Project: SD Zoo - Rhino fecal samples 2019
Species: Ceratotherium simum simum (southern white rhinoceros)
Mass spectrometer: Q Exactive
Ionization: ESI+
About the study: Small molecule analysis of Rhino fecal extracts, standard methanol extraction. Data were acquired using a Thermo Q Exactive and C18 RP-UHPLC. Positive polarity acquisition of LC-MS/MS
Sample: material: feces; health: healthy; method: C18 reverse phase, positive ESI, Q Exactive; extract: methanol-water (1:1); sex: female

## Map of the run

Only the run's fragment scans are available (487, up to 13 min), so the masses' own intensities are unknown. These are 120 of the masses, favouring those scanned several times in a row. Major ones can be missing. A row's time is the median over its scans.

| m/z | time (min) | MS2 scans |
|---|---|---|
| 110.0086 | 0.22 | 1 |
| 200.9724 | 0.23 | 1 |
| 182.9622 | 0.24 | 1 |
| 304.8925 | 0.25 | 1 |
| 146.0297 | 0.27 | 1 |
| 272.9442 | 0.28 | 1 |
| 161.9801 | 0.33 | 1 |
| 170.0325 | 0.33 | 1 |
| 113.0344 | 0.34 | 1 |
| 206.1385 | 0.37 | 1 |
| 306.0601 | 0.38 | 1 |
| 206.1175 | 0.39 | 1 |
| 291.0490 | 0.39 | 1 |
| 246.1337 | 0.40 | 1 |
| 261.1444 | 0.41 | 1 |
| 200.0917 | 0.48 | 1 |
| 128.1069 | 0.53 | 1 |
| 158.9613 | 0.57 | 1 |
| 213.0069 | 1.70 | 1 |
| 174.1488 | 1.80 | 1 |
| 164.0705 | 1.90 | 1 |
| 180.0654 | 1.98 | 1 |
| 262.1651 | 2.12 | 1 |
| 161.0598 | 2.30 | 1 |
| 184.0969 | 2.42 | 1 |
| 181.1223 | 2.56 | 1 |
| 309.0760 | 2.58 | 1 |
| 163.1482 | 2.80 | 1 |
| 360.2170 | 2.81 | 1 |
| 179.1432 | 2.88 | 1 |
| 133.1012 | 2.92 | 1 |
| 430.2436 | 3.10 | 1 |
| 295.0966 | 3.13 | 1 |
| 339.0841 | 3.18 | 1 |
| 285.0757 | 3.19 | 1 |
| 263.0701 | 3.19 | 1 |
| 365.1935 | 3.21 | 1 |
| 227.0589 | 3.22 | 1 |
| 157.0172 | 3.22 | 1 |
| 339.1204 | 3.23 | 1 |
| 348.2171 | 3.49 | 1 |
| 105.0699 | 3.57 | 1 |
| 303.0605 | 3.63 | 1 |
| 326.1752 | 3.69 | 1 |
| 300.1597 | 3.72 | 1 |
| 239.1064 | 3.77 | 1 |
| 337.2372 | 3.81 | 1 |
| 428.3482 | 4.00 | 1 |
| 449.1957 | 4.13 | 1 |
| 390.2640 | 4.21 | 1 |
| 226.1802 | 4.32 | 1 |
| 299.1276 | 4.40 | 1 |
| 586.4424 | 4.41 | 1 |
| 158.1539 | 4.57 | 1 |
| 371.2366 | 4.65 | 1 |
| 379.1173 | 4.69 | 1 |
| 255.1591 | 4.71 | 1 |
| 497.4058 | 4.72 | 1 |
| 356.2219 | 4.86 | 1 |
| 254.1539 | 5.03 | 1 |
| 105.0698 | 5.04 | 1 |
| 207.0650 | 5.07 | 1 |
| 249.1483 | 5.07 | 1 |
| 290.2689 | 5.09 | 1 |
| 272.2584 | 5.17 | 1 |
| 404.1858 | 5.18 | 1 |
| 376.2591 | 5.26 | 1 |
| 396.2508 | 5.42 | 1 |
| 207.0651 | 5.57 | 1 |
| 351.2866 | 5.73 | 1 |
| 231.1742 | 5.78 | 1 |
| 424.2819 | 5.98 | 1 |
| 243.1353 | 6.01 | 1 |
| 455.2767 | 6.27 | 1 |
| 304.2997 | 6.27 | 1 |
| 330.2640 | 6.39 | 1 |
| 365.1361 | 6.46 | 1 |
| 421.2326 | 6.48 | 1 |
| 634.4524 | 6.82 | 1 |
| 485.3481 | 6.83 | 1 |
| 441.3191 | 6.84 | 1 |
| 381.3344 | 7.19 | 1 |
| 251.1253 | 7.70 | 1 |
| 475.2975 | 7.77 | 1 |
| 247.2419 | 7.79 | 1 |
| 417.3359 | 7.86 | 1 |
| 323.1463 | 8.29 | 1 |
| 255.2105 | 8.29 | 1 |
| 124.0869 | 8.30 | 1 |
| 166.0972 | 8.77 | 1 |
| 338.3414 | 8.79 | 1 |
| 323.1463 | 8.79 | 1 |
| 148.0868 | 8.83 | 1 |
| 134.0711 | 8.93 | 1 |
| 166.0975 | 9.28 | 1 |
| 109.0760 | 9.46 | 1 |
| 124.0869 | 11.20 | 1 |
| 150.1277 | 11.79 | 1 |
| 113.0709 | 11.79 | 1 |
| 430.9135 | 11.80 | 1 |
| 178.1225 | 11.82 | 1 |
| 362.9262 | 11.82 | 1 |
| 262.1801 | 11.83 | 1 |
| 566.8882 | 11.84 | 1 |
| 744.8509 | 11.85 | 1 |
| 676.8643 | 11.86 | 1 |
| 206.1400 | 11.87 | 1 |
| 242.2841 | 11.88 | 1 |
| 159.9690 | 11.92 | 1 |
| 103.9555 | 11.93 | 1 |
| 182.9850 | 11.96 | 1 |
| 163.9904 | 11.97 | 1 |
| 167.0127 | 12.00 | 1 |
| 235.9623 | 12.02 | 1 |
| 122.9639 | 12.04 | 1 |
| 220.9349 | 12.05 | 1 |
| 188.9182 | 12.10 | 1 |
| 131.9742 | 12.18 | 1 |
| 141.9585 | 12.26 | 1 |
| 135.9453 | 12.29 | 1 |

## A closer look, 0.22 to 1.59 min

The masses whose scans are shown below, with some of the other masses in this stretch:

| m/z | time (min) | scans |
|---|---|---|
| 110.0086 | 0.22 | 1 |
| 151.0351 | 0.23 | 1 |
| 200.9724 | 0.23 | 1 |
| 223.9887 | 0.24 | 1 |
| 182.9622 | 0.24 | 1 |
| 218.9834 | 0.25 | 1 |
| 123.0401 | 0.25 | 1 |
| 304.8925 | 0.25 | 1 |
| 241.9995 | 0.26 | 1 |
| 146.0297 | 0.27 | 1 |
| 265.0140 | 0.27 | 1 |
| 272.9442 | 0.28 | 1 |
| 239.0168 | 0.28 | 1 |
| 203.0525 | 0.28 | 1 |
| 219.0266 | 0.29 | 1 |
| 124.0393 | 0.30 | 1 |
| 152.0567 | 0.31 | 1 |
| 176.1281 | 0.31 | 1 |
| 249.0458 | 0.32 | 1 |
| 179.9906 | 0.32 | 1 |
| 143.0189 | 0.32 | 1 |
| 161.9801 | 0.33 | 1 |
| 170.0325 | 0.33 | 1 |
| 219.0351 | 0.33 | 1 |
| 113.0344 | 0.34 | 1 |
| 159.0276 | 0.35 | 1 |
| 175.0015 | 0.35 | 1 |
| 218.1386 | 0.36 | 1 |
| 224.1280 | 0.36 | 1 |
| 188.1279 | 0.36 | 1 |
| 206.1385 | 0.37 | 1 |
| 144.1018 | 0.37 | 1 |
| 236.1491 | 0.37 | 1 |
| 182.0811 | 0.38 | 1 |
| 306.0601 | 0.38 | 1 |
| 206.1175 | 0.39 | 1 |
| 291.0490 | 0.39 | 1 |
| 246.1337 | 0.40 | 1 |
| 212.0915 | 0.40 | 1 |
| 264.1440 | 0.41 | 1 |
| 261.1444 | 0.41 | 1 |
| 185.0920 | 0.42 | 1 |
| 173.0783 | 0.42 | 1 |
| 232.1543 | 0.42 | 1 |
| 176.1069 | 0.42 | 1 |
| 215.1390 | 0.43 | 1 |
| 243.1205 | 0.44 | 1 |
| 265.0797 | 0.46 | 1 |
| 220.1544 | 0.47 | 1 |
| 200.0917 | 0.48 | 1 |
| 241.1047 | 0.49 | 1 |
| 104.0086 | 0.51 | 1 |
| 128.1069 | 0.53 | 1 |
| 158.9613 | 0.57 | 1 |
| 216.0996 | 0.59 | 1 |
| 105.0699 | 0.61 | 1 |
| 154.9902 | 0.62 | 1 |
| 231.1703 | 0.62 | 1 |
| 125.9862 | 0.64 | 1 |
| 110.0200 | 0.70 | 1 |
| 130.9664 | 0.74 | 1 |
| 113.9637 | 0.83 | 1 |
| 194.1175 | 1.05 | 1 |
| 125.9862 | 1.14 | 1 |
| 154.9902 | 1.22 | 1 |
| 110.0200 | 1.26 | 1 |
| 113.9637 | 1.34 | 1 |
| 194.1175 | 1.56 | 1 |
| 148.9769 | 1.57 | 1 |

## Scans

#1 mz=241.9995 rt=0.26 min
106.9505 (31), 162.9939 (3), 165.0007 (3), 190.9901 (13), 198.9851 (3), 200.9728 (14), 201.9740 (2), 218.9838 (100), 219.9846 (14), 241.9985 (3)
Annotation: Reads as inorganic or metal-containing ion.

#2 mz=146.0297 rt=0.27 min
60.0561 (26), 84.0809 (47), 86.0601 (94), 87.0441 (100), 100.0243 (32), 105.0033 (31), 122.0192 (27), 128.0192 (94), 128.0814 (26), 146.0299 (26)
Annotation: Likely magnesium adduct ion: MgC3H8NO4+. A better scan would help confirm this.

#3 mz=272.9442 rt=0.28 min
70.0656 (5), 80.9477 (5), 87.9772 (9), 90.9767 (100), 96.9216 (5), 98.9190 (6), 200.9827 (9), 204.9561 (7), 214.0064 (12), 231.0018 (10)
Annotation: Reads as inorganic or metal-containing ion.

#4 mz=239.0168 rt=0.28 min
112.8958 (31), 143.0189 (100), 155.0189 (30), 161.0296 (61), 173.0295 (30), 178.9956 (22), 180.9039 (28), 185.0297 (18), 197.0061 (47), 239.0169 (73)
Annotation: Precursor loses C2H2O to 197.0061, C2H4O2 to 178.9956. Formula: undetermined. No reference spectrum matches.

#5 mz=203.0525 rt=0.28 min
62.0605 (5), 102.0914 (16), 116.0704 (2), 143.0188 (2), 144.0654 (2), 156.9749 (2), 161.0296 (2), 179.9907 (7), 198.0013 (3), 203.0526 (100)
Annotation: Tentative composition C6H12NaO6+.

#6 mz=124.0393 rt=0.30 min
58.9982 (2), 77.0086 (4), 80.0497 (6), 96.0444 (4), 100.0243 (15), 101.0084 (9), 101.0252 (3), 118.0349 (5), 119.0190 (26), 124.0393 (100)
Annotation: Ion formula C6H6NO2+; adduct and structure open.

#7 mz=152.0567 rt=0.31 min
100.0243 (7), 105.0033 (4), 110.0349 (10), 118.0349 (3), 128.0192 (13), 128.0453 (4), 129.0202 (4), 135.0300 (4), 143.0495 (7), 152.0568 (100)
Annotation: Ion formula C5H6N5O+; adduct and structure open.

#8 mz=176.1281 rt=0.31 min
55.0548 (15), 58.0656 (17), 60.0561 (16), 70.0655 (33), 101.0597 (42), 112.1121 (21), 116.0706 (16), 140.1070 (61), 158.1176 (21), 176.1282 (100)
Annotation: [M+H]+ of C8H17NO3; best candidate, uncertain: 5-(2-hydroxypropylamino)pentanoic acid, CC(O)CNCCCCC(=O)O.
Peak assignments:
  55.0548 C4H7+ loss of C4H11NO3
  58.0656 C3H8N+ loss of C5H10O3
  70.0655 C4H8N+ loss of C4H10O3
  101.0597 C5H9O2+ loss of C3H9NO
  112.1121 C7H14N+ loss of CH2O2 + H2O
  116.0706 C5H10NO2+ loss of C3H8O
  140.1070 C8H14NO+ loss of 2 H2O
  158.1176 C8H16NO2+ loss of H2O
  176.1282 C8H18NO3+ precursor
Ranked candidates for C8H17NO3 [M+H]+:
  0.60 5-(2-hydroxypropylamino)pentanoic acid, CC(O)CNCCCCC(=O)O
  0.09 5-(3-hydroxypropylamino)pentanoic acid, O=C(O)CCCCNCCCO
  0.31 not listed

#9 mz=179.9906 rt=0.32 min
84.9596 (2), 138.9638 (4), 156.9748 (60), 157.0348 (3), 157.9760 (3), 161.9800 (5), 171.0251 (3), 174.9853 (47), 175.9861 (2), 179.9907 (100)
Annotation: Reads as inorganic or metal-containing ion.

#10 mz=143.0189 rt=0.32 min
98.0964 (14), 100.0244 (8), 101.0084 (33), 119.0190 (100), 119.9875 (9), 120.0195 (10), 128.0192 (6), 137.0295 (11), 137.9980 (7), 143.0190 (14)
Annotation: Likely magnesium adduct ion: MgC4H7O4+.

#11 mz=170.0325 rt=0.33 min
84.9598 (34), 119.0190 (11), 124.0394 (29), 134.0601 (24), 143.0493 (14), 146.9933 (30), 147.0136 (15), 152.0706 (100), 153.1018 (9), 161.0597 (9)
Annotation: Tentative composition C4H9KN3O2+. This ion alone may not settle the call.

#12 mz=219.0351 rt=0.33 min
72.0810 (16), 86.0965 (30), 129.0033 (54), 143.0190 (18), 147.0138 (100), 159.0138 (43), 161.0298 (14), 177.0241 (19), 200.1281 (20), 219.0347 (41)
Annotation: Precursor loses C2H2O to 177.0241, C2H4O2 to 159.0138. Formula: undetermined. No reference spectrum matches.

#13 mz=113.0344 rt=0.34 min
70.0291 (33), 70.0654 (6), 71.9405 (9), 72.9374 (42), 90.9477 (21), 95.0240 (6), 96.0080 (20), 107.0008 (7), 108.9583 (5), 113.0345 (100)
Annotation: Likely Uracil, O=c1cc[nH]c(=O)[nH]1 (C4H4N2O2, [M+H]+).

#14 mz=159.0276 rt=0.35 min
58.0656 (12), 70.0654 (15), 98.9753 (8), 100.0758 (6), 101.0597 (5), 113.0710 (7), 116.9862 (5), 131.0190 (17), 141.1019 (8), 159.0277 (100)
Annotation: Ion formula C5H4N4NaO+; adduct and structure open. This ion alone may not settle the call.

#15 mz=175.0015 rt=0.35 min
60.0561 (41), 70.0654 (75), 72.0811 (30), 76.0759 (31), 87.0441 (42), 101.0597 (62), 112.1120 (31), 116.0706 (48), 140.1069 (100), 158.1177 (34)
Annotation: Formula: undetermined. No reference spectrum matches.

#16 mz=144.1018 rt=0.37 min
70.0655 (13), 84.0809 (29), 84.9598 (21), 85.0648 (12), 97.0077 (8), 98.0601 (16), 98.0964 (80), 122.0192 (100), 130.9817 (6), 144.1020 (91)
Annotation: Ion formula C7H14NO2+; adduct and structure open.
Peak assignments:
  70.0655 C4H8N+ loss of C3H6O2
  84.0809 C5H10N+ loss of C2H4O2
  85.0648 C5H9O+ loss of C2H5NO
  98.0601 C5H8NO+ loss of C2H6O
  98.0964 C6H12N+ loss of CH2O2
  144.1020 C7H14NO2+ precursor

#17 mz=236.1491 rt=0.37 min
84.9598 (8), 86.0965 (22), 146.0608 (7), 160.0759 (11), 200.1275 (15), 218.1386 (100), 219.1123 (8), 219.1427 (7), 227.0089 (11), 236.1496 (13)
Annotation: C10H22NO5+; most likely C10H21NO5 as [M+H]+. No structure assigned.
Peak assignments:
  86.0965 C5H12N+ loss of C5H10O5
  200.1275 C10H18NO3+ loss of 2 H2O
  218.1386 C10H20NO4+ loss of H2O
  236.1496 C10H22NO5+ precursor

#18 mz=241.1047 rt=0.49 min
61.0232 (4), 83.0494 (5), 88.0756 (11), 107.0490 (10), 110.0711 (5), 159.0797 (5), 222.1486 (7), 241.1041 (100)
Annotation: Tentative composition C10H18NaO5+. This ion alone may not settle the call.

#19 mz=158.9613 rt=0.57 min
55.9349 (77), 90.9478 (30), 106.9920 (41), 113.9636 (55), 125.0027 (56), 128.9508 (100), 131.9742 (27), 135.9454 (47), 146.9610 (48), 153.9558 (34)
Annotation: Reads as salt cluster ion.

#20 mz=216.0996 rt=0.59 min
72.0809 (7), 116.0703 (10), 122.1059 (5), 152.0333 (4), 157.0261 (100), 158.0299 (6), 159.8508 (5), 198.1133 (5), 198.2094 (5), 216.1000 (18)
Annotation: Ion formula C11H15NNaO2+; adduct and structure open. A better scan would help confirm this.
Peak assignments:
  72.0809 C4H10N+ loss of C7H5NaO2
  116.0703 C5H10NO2+ loss of C6H5Na
  157.0261 C8H6NaO2+ loss of C3H9N
  216.1000 C11H15NNaO2+ precursor

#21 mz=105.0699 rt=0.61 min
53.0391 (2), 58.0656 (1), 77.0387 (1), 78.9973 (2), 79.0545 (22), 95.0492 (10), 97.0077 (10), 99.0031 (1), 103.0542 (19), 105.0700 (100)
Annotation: Ion formula C8H9+; adduct and structure open.

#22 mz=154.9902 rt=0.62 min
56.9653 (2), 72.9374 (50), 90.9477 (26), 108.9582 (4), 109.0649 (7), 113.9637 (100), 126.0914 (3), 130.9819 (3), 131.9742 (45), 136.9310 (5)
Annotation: Reads as inorganic or metal-containing ion.

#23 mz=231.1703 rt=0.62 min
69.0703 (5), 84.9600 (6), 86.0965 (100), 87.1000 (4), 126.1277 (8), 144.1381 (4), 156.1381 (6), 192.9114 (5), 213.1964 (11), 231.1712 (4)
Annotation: C11H23N2O3+; most likely C11H22N2O3 as [M+H]+. No structure assigned. Likely class: Carboxylic acids and derivatives.
Peak assignments:
  69.0703 C5H9+ loss of C6H14N2O3
  86.0965 C5H12N+ loss of C6H11NO3
  126.1277 C8H16N+ loss of C3H7NO3
  156.1381 C9H18NO+ loss of C2H5NO2
  231.1712 C11H23N2O3+ precursor

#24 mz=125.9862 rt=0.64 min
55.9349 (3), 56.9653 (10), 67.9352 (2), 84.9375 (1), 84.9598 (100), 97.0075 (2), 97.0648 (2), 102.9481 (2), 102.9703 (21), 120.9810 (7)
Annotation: Likely calcium adduct ion: CaC3H4NO2+.

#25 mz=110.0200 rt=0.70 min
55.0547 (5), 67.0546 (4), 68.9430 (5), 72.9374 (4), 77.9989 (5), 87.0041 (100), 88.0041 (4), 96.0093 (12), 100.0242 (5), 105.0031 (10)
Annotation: Reads as inorganic or metal-containing ion.

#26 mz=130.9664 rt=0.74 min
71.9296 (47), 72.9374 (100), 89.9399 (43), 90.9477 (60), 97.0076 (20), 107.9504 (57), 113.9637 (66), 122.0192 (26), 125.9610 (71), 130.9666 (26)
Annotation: Reads as inorganic or metal-containing ion.

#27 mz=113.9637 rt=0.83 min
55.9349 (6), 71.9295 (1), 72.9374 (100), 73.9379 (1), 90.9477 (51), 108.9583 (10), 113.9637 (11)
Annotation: Likely iron adduct ion: FeC2H4NO+.

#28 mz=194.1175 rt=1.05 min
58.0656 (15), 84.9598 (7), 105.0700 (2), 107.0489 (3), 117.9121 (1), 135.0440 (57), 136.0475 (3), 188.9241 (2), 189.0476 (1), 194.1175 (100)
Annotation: [M]+ of C11H16NO2; best candidate, uncertain: (4-carboxyphenyl)methyl-trimethylazanium, C[N+](C)(C)Cc1ccc(C(=O)O)cc1.
Peak assignments:
  58.0656 C3H8N+ loss of C8H8O2
  107.0489 C7H7O+ loss of C4H9NO
  135.0440 C8H7O2+ loss of C3H9N
  194.1175 C11H16NO2+ precursor
Ranked candidates for C11H16NO2 [M]+:
  0.56 (4-carboxyphenyl)methyl-trimethylazanium, C[N+](C)(C)Cc1ccc(C(=O)O)cc1
  0.06 (3-carboxyphenyl)methyl-trimethylazanium, C[N+](C)(C)Cc1cccc(C(=O)O)c1
  0.38 not listed

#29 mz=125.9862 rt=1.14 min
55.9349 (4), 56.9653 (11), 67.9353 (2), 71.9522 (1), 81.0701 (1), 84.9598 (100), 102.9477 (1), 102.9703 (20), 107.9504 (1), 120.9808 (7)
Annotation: Likely calcium adduct ion: CaC3H4NO2+.

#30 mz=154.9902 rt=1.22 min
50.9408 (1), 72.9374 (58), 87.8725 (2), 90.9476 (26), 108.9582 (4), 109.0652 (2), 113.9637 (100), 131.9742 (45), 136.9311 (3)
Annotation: Reads as inorganic or metal-containing ion.

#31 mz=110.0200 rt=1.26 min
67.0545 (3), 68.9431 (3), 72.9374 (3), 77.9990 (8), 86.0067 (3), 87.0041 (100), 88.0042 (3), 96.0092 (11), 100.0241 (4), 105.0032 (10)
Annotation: Reads as inorganic or metal-containing ion. A better scan would help confirm this.

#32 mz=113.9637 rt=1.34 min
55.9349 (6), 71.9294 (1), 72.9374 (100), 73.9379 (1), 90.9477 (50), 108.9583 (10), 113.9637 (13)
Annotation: Likely iron adduct ion: FeC2H4NO+.

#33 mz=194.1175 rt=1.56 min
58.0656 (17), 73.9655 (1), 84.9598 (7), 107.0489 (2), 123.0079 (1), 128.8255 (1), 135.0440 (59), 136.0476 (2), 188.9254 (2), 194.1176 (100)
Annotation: [M]+ of C11H16NO2; best candidate, uncertain: (4-carboxyphenyl)methyl-trimethylazanium, C[N+](C)(C)Cc1ccc(C(=O)O)cc1.
Peak assignments:
  58.0656 C3H8N+ loss of C8H8O2
  135.0440 C8H7O2+ loss of C3H9N
  194.1176 C11H16NO2+ precursor
Ranked candidates for C11H16NO2 [M]+:
  0.56 (4-carboxyphenyl)methyl-trimethylazanium, C[N+](C)(C)Cc1ccc(C(=O)O)cc1
  0.06 (3-carboxyphenyl)methyl-trimethylazanium, C[N+](C)(C)Cc1cccc(C(=O)O)c1
  0.38 not listed

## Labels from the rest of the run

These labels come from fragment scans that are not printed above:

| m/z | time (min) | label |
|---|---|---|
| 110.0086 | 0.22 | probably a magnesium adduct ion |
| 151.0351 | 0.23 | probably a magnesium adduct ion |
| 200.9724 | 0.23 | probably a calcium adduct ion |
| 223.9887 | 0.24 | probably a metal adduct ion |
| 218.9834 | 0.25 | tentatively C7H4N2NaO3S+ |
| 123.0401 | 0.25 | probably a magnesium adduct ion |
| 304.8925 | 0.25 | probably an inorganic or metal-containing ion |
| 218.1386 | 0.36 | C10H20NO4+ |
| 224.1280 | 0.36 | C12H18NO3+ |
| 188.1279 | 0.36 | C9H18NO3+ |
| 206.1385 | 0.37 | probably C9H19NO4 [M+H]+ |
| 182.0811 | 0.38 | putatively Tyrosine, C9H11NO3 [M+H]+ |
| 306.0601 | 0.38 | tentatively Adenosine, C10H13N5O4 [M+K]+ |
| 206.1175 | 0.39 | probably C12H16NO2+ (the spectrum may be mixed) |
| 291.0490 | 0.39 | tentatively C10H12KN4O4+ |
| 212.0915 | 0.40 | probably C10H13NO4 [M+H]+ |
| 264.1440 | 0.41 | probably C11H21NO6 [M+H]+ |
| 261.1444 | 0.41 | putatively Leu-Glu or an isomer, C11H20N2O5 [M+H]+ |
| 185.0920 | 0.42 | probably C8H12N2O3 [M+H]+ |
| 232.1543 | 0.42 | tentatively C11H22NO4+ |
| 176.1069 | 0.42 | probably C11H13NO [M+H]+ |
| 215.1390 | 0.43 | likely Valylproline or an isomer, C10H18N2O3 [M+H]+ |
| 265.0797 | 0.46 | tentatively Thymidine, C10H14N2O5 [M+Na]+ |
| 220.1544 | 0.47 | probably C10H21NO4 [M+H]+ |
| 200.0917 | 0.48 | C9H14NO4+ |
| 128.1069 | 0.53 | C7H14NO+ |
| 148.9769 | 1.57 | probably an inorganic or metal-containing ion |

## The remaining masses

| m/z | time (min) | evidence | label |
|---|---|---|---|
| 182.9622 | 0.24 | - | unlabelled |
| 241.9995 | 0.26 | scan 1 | probably an inorganic or metal-containing ion |
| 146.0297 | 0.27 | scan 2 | probably a magnesium adduct ion |
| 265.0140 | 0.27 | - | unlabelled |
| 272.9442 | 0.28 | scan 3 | probably an inorganic or metal-containing ion |
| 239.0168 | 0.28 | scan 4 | unlabelled |
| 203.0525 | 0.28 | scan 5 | tentatively C6H12NaO6+ |
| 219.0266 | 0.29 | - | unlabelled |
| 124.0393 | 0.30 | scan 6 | probably C6H6NO2+ |
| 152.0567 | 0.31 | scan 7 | probably C5H6N5O+ |
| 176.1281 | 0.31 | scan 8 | tentatively 5-(2-hydroxypropylamino)pentanoic acid, C8H17NO3 [M+H]+ |
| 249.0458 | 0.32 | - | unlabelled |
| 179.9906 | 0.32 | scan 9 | probably an inorganic or metal-containing ion |
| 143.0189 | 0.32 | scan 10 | probably a magnesium adduct ion |
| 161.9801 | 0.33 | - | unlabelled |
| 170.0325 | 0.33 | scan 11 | tentatively C4H9KN3O2+ |
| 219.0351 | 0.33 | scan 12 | unlabelled |
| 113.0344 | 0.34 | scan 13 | likely Uracil, C4H4N2O2 [M+H]+ |
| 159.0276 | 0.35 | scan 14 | probably C5H4N4NaO+ |
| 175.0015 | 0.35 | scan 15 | unlabelled |
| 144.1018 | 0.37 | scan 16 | C7H14NO2+ |
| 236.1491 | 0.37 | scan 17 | probably C10H21NO5 [M+H]+ |
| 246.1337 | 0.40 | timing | probably [M+H-H2O]+ of the molecule that gives 264.1440 (C11H21NO6) |
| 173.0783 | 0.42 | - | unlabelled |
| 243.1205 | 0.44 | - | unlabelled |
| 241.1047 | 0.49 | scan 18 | tentatively C10H18NaO5+ |
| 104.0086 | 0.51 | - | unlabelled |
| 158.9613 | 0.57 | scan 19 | probably a salt cluster ion |
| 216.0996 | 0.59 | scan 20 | probably C11H15NNaO2+ |
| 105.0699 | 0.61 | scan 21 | probably C8H9+ |
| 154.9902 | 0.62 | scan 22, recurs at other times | probably an inorganic or metal-containing ion (perhaps background, or a peak's tail) |
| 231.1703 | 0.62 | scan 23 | probably C11H22N2O3 [M+H]+ |
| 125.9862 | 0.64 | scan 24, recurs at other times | probably a calcium adduct ion (perhaps background, or a peak's tail) |
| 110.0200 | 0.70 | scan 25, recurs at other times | probably an inorganic or metal-containing ion (perhaps background, or a peak's tail) |
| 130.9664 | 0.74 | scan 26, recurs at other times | probably an inorganic or metal-containing ion (perhaps background, or a peak's tail) |
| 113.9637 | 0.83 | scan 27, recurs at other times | probably an iron adduct ion (perhaps background, or a peak's tail) |
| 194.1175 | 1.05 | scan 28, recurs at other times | tentatively (4-carboxyphenyl)methyl-trimethylazanium, C11H16NO2 [M]+, usually a lab contaminant (perhaps background, or a peak's tail) |
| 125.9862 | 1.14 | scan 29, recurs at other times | probably a calcium adduct ion (perhaps background, or a peak's tail) |
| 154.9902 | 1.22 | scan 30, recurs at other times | probably an inorganic or metal-containing ion (perhaps background, or a peak's tail) |
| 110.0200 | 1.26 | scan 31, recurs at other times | probably an inorganic or metal-containing ion (perhaps background, or a peak's tail) |
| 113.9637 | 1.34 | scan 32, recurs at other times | probably an iron adduct ion (perhaps background, or a peak's tail) |
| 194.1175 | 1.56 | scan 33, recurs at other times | tentatively (4-carboxyphenyl)methyl-trimethylazanium, C11H16NO2 [M]+, usually a lab contaminant (perhaps background, or a peak's tail) |

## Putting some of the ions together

- At 0.41 min, 2 masses probably come from one molecule, C11H21NO6: 264.1440 [M+H]+ and 246.1337 [M+H-H2O]+.